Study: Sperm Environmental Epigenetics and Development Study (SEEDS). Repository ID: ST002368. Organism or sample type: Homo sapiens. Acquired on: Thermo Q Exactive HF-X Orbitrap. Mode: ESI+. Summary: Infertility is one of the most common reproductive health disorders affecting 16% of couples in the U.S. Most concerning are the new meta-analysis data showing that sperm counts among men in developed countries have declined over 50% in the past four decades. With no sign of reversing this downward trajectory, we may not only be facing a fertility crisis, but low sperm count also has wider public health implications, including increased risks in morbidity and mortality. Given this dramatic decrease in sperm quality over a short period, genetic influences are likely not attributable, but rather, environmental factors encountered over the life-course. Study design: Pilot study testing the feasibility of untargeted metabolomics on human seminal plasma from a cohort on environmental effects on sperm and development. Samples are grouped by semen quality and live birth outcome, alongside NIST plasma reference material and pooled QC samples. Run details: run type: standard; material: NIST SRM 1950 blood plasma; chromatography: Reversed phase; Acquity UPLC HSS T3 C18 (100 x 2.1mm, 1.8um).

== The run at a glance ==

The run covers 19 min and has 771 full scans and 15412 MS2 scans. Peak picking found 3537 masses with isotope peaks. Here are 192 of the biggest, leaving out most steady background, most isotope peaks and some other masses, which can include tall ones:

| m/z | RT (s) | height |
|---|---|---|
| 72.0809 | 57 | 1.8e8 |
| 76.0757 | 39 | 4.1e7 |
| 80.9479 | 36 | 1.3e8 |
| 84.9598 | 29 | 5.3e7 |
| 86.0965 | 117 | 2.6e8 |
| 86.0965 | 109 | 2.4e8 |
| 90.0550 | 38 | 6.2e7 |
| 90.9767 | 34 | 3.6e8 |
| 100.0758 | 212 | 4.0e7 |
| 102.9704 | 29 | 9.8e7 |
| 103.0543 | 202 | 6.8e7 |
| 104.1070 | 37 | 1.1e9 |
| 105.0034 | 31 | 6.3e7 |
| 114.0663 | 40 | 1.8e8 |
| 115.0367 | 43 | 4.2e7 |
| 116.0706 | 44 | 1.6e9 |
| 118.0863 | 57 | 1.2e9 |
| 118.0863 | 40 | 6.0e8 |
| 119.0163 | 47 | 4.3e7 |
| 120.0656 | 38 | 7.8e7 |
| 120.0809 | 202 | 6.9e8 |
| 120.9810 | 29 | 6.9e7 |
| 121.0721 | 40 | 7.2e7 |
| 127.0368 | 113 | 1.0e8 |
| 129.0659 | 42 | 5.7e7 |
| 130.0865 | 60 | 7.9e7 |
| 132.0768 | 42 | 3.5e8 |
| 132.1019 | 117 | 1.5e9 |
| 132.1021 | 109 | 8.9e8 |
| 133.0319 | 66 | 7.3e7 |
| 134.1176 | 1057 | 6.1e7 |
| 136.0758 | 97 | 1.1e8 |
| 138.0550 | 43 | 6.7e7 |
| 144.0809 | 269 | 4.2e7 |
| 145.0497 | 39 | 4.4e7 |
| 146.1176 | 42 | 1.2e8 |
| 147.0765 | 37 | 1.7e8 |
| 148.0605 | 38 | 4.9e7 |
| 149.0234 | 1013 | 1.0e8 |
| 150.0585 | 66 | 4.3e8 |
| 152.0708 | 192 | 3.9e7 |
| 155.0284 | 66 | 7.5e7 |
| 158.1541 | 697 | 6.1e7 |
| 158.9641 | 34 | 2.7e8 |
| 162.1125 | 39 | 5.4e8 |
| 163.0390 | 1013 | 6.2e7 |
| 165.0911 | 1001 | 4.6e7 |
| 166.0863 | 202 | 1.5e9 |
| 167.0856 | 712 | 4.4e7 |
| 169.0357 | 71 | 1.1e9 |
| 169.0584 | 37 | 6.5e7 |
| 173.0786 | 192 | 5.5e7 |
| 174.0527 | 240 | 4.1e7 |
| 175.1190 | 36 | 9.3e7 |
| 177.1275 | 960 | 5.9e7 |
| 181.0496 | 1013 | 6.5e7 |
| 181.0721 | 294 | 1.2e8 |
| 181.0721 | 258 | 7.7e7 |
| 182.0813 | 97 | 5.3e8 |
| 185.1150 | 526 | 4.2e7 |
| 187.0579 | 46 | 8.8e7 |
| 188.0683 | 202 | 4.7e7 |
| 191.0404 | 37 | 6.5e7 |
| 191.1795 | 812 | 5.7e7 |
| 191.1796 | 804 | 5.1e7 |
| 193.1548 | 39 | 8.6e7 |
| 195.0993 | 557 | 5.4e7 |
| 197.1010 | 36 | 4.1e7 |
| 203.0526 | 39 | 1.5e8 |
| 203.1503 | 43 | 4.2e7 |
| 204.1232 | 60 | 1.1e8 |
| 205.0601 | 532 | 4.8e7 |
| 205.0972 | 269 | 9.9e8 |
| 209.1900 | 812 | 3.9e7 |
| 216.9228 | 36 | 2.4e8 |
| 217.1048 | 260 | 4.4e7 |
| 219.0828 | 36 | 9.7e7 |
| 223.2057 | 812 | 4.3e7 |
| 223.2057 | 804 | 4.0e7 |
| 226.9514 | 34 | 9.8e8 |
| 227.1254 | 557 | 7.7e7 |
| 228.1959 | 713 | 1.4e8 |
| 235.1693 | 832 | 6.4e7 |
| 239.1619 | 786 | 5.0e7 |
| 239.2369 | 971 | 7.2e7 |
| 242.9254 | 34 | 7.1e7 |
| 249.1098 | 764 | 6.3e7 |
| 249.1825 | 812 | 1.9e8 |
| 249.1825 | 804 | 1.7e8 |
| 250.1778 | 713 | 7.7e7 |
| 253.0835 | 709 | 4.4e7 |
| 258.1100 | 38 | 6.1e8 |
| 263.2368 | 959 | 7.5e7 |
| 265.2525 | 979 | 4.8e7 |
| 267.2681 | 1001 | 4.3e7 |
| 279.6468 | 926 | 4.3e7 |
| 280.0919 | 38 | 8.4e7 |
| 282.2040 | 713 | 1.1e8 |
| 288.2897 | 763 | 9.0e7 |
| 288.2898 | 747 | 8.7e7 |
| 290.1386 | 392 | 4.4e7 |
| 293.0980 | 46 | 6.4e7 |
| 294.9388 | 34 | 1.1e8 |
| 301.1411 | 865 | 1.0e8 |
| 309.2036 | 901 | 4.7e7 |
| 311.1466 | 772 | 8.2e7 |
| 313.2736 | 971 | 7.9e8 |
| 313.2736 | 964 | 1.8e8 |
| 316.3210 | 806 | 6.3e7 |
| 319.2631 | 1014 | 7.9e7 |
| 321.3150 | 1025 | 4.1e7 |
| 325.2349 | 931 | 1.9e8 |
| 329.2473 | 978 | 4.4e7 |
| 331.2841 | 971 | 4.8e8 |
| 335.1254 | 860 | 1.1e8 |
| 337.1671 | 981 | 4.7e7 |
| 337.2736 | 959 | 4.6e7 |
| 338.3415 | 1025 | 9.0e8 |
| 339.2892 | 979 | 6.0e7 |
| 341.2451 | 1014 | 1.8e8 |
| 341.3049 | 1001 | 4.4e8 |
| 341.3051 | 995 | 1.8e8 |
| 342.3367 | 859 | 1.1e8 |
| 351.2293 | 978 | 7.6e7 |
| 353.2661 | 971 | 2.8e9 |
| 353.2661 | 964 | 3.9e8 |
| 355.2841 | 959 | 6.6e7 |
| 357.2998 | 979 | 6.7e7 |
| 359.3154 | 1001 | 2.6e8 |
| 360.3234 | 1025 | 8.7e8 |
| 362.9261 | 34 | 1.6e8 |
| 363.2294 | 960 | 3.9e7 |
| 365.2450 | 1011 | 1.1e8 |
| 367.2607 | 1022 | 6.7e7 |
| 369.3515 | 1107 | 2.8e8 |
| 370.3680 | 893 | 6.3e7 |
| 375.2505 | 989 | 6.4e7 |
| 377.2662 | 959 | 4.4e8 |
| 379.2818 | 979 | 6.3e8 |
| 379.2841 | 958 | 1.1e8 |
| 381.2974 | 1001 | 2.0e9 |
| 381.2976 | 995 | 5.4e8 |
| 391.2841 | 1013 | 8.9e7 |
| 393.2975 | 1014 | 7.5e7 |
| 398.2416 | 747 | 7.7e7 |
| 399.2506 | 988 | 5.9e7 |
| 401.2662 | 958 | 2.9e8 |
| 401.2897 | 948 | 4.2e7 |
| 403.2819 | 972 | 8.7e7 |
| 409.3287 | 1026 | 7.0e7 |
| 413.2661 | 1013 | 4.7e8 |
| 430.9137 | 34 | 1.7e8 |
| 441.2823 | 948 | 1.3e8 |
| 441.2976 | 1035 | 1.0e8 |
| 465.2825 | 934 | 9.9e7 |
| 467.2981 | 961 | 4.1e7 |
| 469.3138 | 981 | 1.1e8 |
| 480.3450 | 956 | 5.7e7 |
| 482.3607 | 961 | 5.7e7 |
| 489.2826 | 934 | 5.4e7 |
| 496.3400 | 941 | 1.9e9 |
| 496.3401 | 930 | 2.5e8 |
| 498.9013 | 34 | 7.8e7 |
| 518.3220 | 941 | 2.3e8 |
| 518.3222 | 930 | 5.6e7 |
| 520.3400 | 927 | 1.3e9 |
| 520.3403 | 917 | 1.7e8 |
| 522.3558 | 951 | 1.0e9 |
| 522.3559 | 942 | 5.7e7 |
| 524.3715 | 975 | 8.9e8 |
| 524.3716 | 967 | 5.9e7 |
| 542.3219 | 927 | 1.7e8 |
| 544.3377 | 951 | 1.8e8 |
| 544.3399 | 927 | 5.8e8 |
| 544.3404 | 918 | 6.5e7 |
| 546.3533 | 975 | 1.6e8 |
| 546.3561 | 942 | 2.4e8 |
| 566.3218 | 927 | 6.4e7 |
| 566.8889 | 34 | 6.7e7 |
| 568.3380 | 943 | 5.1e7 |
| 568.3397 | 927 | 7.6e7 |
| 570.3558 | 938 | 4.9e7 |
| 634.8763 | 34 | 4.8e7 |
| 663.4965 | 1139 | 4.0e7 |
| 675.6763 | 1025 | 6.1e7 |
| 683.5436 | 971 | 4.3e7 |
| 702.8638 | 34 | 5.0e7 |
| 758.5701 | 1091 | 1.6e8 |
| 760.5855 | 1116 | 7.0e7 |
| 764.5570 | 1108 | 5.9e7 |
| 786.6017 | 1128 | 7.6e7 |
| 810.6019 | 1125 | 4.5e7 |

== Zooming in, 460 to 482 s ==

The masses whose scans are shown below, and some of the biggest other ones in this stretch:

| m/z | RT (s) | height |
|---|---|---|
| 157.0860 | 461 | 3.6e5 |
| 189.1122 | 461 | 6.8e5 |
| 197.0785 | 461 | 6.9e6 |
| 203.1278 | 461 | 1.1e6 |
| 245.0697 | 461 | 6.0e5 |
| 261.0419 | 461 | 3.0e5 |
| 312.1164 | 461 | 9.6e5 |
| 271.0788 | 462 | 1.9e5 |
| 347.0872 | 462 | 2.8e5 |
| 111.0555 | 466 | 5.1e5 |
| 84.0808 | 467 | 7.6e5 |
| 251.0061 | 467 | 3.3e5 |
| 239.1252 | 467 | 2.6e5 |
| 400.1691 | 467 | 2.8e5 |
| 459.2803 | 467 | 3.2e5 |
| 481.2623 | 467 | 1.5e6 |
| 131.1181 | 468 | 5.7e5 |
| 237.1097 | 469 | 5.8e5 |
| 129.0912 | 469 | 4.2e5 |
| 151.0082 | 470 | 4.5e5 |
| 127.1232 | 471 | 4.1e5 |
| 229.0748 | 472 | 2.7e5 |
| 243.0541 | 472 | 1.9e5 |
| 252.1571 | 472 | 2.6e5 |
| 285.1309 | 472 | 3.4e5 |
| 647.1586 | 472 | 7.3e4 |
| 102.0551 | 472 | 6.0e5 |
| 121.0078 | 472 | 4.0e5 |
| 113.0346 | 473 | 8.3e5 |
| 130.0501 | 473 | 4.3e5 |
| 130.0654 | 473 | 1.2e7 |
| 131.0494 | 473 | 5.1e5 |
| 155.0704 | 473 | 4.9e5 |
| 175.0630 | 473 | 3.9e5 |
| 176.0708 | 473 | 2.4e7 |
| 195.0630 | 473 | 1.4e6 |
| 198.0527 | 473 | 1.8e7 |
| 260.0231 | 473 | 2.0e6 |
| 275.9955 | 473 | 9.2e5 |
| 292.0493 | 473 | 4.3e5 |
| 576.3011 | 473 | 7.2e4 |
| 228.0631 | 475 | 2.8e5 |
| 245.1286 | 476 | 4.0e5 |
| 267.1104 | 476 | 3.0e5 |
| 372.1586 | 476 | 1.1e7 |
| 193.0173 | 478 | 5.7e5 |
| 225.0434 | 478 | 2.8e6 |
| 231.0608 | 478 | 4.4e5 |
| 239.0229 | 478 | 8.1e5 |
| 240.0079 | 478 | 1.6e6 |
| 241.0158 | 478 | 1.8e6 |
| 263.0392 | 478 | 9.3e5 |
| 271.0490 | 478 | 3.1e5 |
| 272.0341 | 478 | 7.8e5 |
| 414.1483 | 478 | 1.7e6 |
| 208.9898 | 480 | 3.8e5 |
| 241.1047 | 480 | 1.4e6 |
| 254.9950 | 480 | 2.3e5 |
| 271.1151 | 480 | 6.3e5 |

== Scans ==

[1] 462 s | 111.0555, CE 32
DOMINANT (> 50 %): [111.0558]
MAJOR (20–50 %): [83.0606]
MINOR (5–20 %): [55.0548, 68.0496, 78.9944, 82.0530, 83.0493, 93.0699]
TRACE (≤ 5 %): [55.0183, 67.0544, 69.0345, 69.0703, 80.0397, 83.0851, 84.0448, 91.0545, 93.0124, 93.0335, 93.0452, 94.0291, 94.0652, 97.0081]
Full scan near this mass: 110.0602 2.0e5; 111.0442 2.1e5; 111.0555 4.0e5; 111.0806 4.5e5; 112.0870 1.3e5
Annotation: Ion C5H7N2O+, likely [M+H]+ of C5H6N2O; structure open. (p = 0.83) The spectrum may be mixed.
Annotated peaks: 55.0183 C3H3O+ (C2H4N2 lost) | 55.0548 C4H7+ (CN2O lost) | 68.0496 C4H6N+ (HNCO lost) | 69.0345 C4H5O+ (CH2N2 lost) | 83.0606 C4H7N2+ (CO lost) | 84.0448 C4H6NO+ (HCN lost) | 93.0452 C5H5N2+ (H2O lost) | 94.0291 C5H4NO+ (NH3 lost) | 111.0558 C5H7N2O+ precursor
Possible structures for C5H6N2O [M+H]+ (probability): Imidazole-4-acetaldehyde, O=CCc1c[nH]cn1, p=0.44 | not listed, p=0.56

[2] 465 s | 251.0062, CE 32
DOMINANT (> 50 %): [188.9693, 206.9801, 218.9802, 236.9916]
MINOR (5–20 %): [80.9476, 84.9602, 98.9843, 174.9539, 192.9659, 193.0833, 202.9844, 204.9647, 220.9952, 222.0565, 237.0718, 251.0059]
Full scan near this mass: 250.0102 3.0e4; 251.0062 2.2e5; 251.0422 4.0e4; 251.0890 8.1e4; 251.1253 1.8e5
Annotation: Likely inorganic or metal-containing ion. (p = 0.80) The spectrum may be mixed.

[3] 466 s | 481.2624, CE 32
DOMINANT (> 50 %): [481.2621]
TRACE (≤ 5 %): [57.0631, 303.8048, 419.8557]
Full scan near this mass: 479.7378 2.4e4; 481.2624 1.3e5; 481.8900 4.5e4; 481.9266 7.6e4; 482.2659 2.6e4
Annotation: Ion formula C20H42NaO11+; adduct and structure open. Another ion of the same compound would help confirm this.

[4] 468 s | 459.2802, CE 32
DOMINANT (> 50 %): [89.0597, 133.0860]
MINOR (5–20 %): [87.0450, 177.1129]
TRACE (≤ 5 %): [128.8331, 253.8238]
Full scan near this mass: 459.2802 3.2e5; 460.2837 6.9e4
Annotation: Best structure, with high confidence: decaethylene glycol, OCCOCCOCCOCCOCCOCCOCCOCCOCCOCCO (C20H42O11, [M+H]+). (p = 0.91). Class: Organooxygen compounds.
Annotated peaks: 87.0450 C4H7O2+ | 89.0597 C4H9O2+ (*CCOCCO) | 133.0860 C6H13O3+ (*CCOCCOCCO) | 177.1129 C8H17O4+ (*CCOCCOCCOCCO)
Possible structures for C20H42O11 [M+H]+ (probability): decaethylene glycol, OCCOCCOCCOCCOCCOCCOCCOCCOCCOCCO, p=0.91 | not listed, p=0.09

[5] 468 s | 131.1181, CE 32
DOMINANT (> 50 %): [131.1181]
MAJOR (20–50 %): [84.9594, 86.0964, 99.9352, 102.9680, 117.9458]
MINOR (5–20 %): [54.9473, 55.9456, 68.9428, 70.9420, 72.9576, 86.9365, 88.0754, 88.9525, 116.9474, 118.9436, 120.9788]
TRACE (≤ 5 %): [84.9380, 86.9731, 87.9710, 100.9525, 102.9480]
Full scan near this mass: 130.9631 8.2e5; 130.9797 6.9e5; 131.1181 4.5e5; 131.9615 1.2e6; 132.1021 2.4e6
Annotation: Likely inorganic or metal-containing ion. (p = 0.80) The spectrum may be mixed.

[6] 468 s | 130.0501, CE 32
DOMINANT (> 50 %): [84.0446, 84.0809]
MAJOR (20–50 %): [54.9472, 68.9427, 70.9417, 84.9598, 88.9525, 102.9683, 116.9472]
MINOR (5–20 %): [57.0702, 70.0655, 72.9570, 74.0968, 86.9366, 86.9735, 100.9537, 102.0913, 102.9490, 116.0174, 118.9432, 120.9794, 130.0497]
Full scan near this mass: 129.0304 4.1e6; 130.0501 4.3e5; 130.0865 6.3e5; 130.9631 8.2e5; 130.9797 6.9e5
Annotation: [M+H-H2O]+ of C5H9NO4; best candidate, uncertain: glutamic acid, NC(CCC(=O)O)C(=O)O. The spectrum may be mixed.

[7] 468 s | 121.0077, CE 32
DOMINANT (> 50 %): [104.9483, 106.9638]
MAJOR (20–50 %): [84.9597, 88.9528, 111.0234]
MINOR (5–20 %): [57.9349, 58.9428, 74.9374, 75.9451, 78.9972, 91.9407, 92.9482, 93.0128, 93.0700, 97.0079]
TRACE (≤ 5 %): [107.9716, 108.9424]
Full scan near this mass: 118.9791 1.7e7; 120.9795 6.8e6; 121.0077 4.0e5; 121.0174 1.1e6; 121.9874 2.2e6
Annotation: Likely inorganic or metal-containing ion. (p = 0.80) The spectrum may be mixed.

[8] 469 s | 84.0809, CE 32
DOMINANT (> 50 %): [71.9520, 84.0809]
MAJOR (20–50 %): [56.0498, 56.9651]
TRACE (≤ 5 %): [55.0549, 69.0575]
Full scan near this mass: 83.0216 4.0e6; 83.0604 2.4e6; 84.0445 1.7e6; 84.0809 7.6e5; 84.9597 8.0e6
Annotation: Ion formula C5H10N+; adduct and structure open. The spectrum may be mixed.

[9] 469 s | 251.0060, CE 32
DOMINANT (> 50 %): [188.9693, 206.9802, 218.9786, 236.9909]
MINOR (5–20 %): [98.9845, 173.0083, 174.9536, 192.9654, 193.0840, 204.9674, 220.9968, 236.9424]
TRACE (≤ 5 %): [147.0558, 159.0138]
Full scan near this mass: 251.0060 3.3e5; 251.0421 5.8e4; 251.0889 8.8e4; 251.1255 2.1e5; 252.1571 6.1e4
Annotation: Likely inorganic or metal-containing ion. (p = 0.80) The spectrum may be mixed.

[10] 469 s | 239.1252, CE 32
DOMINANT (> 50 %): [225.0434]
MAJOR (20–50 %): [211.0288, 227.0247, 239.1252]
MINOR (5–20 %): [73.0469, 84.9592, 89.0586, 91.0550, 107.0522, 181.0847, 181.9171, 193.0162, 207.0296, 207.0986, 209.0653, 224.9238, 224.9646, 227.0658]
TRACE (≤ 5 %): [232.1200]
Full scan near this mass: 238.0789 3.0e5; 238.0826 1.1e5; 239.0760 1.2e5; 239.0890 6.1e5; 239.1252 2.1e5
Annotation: Likely siloxane background ion. (p = 0.95) The spectrum may be mixed.

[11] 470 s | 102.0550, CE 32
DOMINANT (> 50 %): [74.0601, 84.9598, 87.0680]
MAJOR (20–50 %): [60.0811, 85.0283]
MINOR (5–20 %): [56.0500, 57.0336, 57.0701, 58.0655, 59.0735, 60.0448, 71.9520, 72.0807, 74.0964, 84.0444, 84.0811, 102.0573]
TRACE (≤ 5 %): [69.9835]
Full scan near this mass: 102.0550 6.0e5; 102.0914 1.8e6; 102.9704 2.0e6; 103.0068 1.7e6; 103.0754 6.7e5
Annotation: Ion C4H8NO2+, likely [M+H]+ of C4H7NO2; structure open. The spectrum may be mixed.

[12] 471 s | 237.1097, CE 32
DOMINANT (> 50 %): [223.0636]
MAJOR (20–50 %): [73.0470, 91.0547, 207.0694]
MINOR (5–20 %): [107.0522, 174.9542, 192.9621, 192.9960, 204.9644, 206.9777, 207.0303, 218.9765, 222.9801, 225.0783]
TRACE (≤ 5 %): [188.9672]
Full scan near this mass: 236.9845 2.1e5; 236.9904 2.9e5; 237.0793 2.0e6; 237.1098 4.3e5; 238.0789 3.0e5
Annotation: Likely siloxane background ion. (p = 0.95) The spectrum may be mixed.

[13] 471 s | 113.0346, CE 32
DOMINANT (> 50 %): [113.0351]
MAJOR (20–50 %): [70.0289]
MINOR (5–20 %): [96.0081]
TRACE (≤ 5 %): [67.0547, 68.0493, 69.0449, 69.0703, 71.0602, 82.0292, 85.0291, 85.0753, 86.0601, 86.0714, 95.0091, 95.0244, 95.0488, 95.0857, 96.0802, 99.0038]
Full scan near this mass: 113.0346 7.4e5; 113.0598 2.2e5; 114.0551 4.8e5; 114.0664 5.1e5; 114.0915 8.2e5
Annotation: [M+H]+ of C4H4N2O2; best candidate, uncertain: Uracil, O=c1cc[nH]c(=O)[nH]1. (p = 0.65) The spectrum may be mixed.
Annotated peaks: 69.0449 C3H5N2+ (CO2 lost) | 70.0289 C3H4NO+ (HNCO lost) | 95.0244 C4H3N2O+ (H2O lost) | 96.0081 C4H2NO2+ (NH3 lost) | 113.0351 C4H5N2O2+ precursor
Possible structures for C4H4N2O2 [M+H]+ (probability): Uracil, O=c1cc[nH]c(=O)[nH]1, p=0.65 | not listed, p=0.35

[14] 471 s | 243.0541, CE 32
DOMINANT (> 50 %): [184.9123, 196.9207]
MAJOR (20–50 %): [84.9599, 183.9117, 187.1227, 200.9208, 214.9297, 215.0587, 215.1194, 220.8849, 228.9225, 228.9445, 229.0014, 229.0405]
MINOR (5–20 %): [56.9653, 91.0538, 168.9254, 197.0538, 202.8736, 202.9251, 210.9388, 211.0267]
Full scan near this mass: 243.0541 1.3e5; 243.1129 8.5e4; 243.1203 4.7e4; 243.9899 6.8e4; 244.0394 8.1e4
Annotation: Small ions: 91.0538 C7H7+. Commonly read as 91.0538 (benzyl or tropylium), though other structures fit. The spectrum may be mixed.

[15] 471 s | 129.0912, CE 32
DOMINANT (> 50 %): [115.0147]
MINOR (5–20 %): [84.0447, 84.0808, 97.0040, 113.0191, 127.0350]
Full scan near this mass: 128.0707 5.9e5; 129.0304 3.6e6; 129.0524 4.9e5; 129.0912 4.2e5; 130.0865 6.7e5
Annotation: Tentative composition C7H13O2+. Much of the strong signal is not assigned to this ion. The spectrum may be mixed.

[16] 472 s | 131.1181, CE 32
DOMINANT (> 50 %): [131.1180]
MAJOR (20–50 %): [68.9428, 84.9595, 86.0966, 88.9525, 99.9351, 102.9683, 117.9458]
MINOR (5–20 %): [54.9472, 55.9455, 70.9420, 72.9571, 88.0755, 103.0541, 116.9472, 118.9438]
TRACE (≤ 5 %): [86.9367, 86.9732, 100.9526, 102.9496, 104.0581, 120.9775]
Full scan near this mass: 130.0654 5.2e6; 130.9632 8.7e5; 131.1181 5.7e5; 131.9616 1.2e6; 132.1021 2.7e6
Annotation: Likely inorganic or metal-containing ion. (p = 0.80) The spectrum may be mixed.

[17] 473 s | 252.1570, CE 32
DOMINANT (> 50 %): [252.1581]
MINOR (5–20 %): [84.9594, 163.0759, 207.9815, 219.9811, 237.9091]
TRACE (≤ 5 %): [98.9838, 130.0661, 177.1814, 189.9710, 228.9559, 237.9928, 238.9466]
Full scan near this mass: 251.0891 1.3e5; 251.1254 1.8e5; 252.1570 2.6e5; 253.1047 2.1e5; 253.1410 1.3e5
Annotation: Ion formula C12H23NNaO3+; adduct and structure open. Another ion of the same compound would help confirm this.

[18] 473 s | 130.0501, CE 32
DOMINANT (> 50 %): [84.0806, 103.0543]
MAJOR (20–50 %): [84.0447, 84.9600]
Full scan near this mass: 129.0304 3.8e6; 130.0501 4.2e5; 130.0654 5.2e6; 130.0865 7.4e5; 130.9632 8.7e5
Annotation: Ion C5H8NO3+, likely [M+H]+ of C5H7NO3; structure open. The spectrum may be mixed.

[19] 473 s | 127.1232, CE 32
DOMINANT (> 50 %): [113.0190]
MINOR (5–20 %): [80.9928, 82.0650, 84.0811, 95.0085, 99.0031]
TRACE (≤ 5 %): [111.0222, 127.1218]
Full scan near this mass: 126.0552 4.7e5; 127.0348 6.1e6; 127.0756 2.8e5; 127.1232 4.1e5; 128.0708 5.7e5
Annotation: Small ions: 84.0811 C5H10N+, 82.0650 C5H8N+. The spectrum may be mixed.

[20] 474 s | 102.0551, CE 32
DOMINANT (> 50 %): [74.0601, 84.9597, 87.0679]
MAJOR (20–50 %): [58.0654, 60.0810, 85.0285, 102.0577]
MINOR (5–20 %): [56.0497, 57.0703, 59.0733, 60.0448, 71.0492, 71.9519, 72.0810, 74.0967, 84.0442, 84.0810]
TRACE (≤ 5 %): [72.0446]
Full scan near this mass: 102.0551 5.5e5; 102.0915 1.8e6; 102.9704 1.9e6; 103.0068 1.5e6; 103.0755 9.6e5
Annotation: Ion C4H8NO2+, likely [M+H]+ of C4H7NO2; structure open. The spectrum may be mixed.

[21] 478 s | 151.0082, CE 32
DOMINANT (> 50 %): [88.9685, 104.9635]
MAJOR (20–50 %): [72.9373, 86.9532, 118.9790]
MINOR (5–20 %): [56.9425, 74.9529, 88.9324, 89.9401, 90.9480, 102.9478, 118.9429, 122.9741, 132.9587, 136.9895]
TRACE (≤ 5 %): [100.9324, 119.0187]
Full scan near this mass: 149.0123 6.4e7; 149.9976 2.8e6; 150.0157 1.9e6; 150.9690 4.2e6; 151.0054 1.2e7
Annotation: Likely inorganic or metal-containing ion. (p = 0.80)

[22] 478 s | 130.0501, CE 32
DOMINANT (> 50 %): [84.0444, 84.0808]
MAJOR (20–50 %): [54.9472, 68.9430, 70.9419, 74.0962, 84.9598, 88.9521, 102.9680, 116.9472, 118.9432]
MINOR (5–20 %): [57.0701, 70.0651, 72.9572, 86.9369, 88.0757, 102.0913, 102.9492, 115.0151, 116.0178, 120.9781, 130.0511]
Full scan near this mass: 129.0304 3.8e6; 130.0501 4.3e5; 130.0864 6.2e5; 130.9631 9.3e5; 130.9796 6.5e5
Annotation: Ion formula C5H8NO3+; adduct and structure open. The spectrum may be mixed.

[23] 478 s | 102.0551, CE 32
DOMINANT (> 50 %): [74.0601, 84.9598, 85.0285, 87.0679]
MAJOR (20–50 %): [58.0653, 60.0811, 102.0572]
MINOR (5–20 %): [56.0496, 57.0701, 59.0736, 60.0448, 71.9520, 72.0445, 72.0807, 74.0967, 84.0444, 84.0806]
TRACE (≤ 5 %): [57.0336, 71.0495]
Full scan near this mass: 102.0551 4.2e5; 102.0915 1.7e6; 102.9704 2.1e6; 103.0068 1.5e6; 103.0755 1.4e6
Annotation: Ion C4H8NO2+, likely [M+H]+ of C4H7NO2; structure open. The spectrum may be mixed.

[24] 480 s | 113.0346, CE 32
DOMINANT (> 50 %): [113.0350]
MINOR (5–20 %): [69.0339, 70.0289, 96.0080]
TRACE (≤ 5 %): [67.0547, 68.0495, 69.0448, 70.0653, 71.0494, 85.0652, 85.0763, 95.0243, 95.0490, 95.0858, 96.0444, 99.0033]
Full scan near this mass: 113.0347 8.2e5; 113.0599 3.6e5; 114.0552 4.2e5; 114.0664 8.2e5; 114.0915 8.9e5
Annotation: Ion C4H5N2O2+, likely [M+H]+ of C4H4N2O2; structure open. (p = 0.98). Class: Diazines.
Annotated peaks: 69.0448 C3H5N2+ (CO2 lost) | 70.0289 C3H4NO+ (HNCO lost) | 95.0243 C4H3N2O+ (H2O lost) | 96.0080 C4H2NO2+ (NH3 lost) | 113.0350 C4H5N2O2+ precursor
Possible structures for C4H4N2O2 [M+H]+ (probability): Uracil, O=c1cc[nH]c(=O)[nH]1, p=0.40 | not listed, p=0.60

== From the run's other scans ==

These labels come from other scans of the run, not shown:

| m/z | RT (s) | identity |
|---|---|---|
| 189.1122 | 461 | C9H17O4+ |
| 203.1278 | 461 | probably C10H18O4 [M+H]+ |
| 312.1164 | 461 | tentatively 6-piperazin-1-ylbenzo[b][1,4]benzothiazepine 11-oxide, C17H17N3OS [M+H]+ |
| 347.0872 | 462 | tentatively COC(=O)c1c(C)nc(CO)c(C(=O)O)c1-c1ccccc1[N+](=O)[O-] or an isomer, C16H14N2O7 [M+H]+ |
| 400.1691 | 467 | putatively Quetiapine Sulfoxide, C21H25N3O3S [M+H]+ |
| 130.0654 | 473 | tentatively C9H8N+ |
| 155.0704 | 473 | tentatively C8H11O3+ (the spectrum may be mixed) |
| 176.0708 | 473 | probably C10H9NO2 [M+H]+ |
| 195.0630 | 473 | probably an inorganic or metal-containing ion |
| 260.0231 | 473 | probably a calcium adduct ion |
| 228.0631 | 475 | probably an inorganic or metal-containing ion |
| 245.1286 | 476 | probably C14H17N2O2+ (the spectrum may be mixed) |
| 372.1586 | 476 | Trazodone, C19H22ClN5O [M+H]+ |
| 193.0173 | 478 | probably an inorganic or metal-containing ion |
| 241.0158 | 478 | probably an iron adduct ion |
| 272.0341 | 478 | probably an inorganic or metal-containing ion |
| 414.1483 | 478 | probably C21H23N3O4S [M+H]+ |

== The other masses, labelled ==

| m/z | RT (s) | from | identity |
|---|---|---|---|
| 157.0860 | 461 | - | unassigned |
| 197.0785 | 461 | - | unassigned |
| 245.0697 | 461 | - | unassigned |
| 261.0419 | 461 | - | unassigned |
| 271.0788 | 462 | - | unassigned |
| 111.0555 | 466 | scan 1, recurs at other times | probably C5H6N2O [M+H]+ (the spectrum may be mixed) (perhaps background, or a peak's tail) |
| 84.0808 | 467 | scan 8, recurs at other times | probably C5H10N+ (the spectrum may be mixed) (perhaps background, or a peak's tail) |
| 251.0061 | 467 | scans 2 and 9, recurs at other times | probably an inorganic or metal-containing ion (perhaps background, or a peak's tail) |
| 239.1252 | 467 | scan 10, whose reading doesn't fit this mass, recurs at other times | unassigned (perhaps background, or a peak's tail) |
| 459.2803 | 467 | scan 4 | decaethylene glycol, C20H42O11 [M+H]+, usually a lab contaminant |
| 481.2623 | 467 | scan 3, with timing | probably [M+Na]+ of the molecule that gives 459.2803 (decaethylene glycol), usually a lab contaminant |
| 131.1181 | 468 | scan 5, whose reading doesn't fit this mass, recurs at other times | unassigned (perhaps background, or a peak's tail) |
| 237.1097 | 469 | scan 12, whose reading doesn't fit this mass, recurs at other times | unassigned (perhaps background, or a peak's tail) |
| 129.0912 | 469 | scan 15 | tentatively C7H13O2+ (the spectrum may be mixed) |
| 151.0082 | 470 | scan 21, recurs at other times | probably an inorganic or metal-containing ion (perhaps background, or a peak's tail) |
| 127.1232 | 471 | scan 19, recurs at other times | unassigned (perhaps background, or a peak's tail) |
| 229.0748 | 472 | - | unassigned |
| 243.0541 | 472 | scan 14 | unassigned |
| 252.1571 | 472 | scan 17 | probably C12H23NNaO3+ |
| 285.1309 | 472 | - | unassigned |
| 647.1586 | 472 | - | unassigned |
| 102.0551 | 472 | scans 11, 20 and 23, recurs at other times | probably C4H7NO2 [M+H]+ (the spectrum may be mixed) (perhaps background, or a peak's tail) |
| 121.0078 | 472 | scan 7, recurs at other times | probably an inorganic or metal-containing ion (perhaps background, or a peak's tail) |
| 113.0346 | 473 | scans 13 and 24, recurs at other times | tentatively Uracil, C4H4N2O2 [M+H]+ (the spectrum may be mixed) (perhaps background, or a peak's tail) |
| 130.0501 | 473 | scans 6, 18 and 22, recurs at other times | tentatively glutamic acid, C5H9NO4 [M+H-H2O]+ (the spectrum may be mixed) (perhaps background, or a peak's tail) |
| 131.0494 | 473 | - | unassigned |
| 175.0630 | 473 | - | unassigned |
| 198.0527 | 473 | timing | probably [M+Na]+ of the molecule that gives 176.0708 (C10H9NO2) |
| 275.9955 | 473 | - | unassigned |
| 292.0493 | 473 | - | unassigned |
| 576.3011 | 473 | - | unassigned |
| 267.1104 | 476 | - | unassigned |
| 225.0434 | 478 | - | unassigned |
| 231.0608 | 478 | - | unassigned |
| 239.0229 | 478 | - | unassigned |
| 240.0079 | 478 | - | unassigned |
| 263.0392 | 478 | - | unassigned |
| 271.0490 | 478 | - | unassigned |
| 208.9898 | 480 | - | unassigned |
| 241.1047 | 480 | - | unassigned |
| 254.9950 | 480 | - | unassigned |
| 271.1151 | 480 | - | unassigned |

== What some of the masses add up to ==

- At 467 s, 2 masses probably come from one molecule, decaethylene glycol (C20H42O11), usually a lab contaminant: 459.2803 [M+H]+ and 481.2623 [M+Na]+.
- At 473 s, 2 masses probably come from one molecule, C10H9NO2: 176.0708 [M+H]+ and 198.0527 [M+Na]+.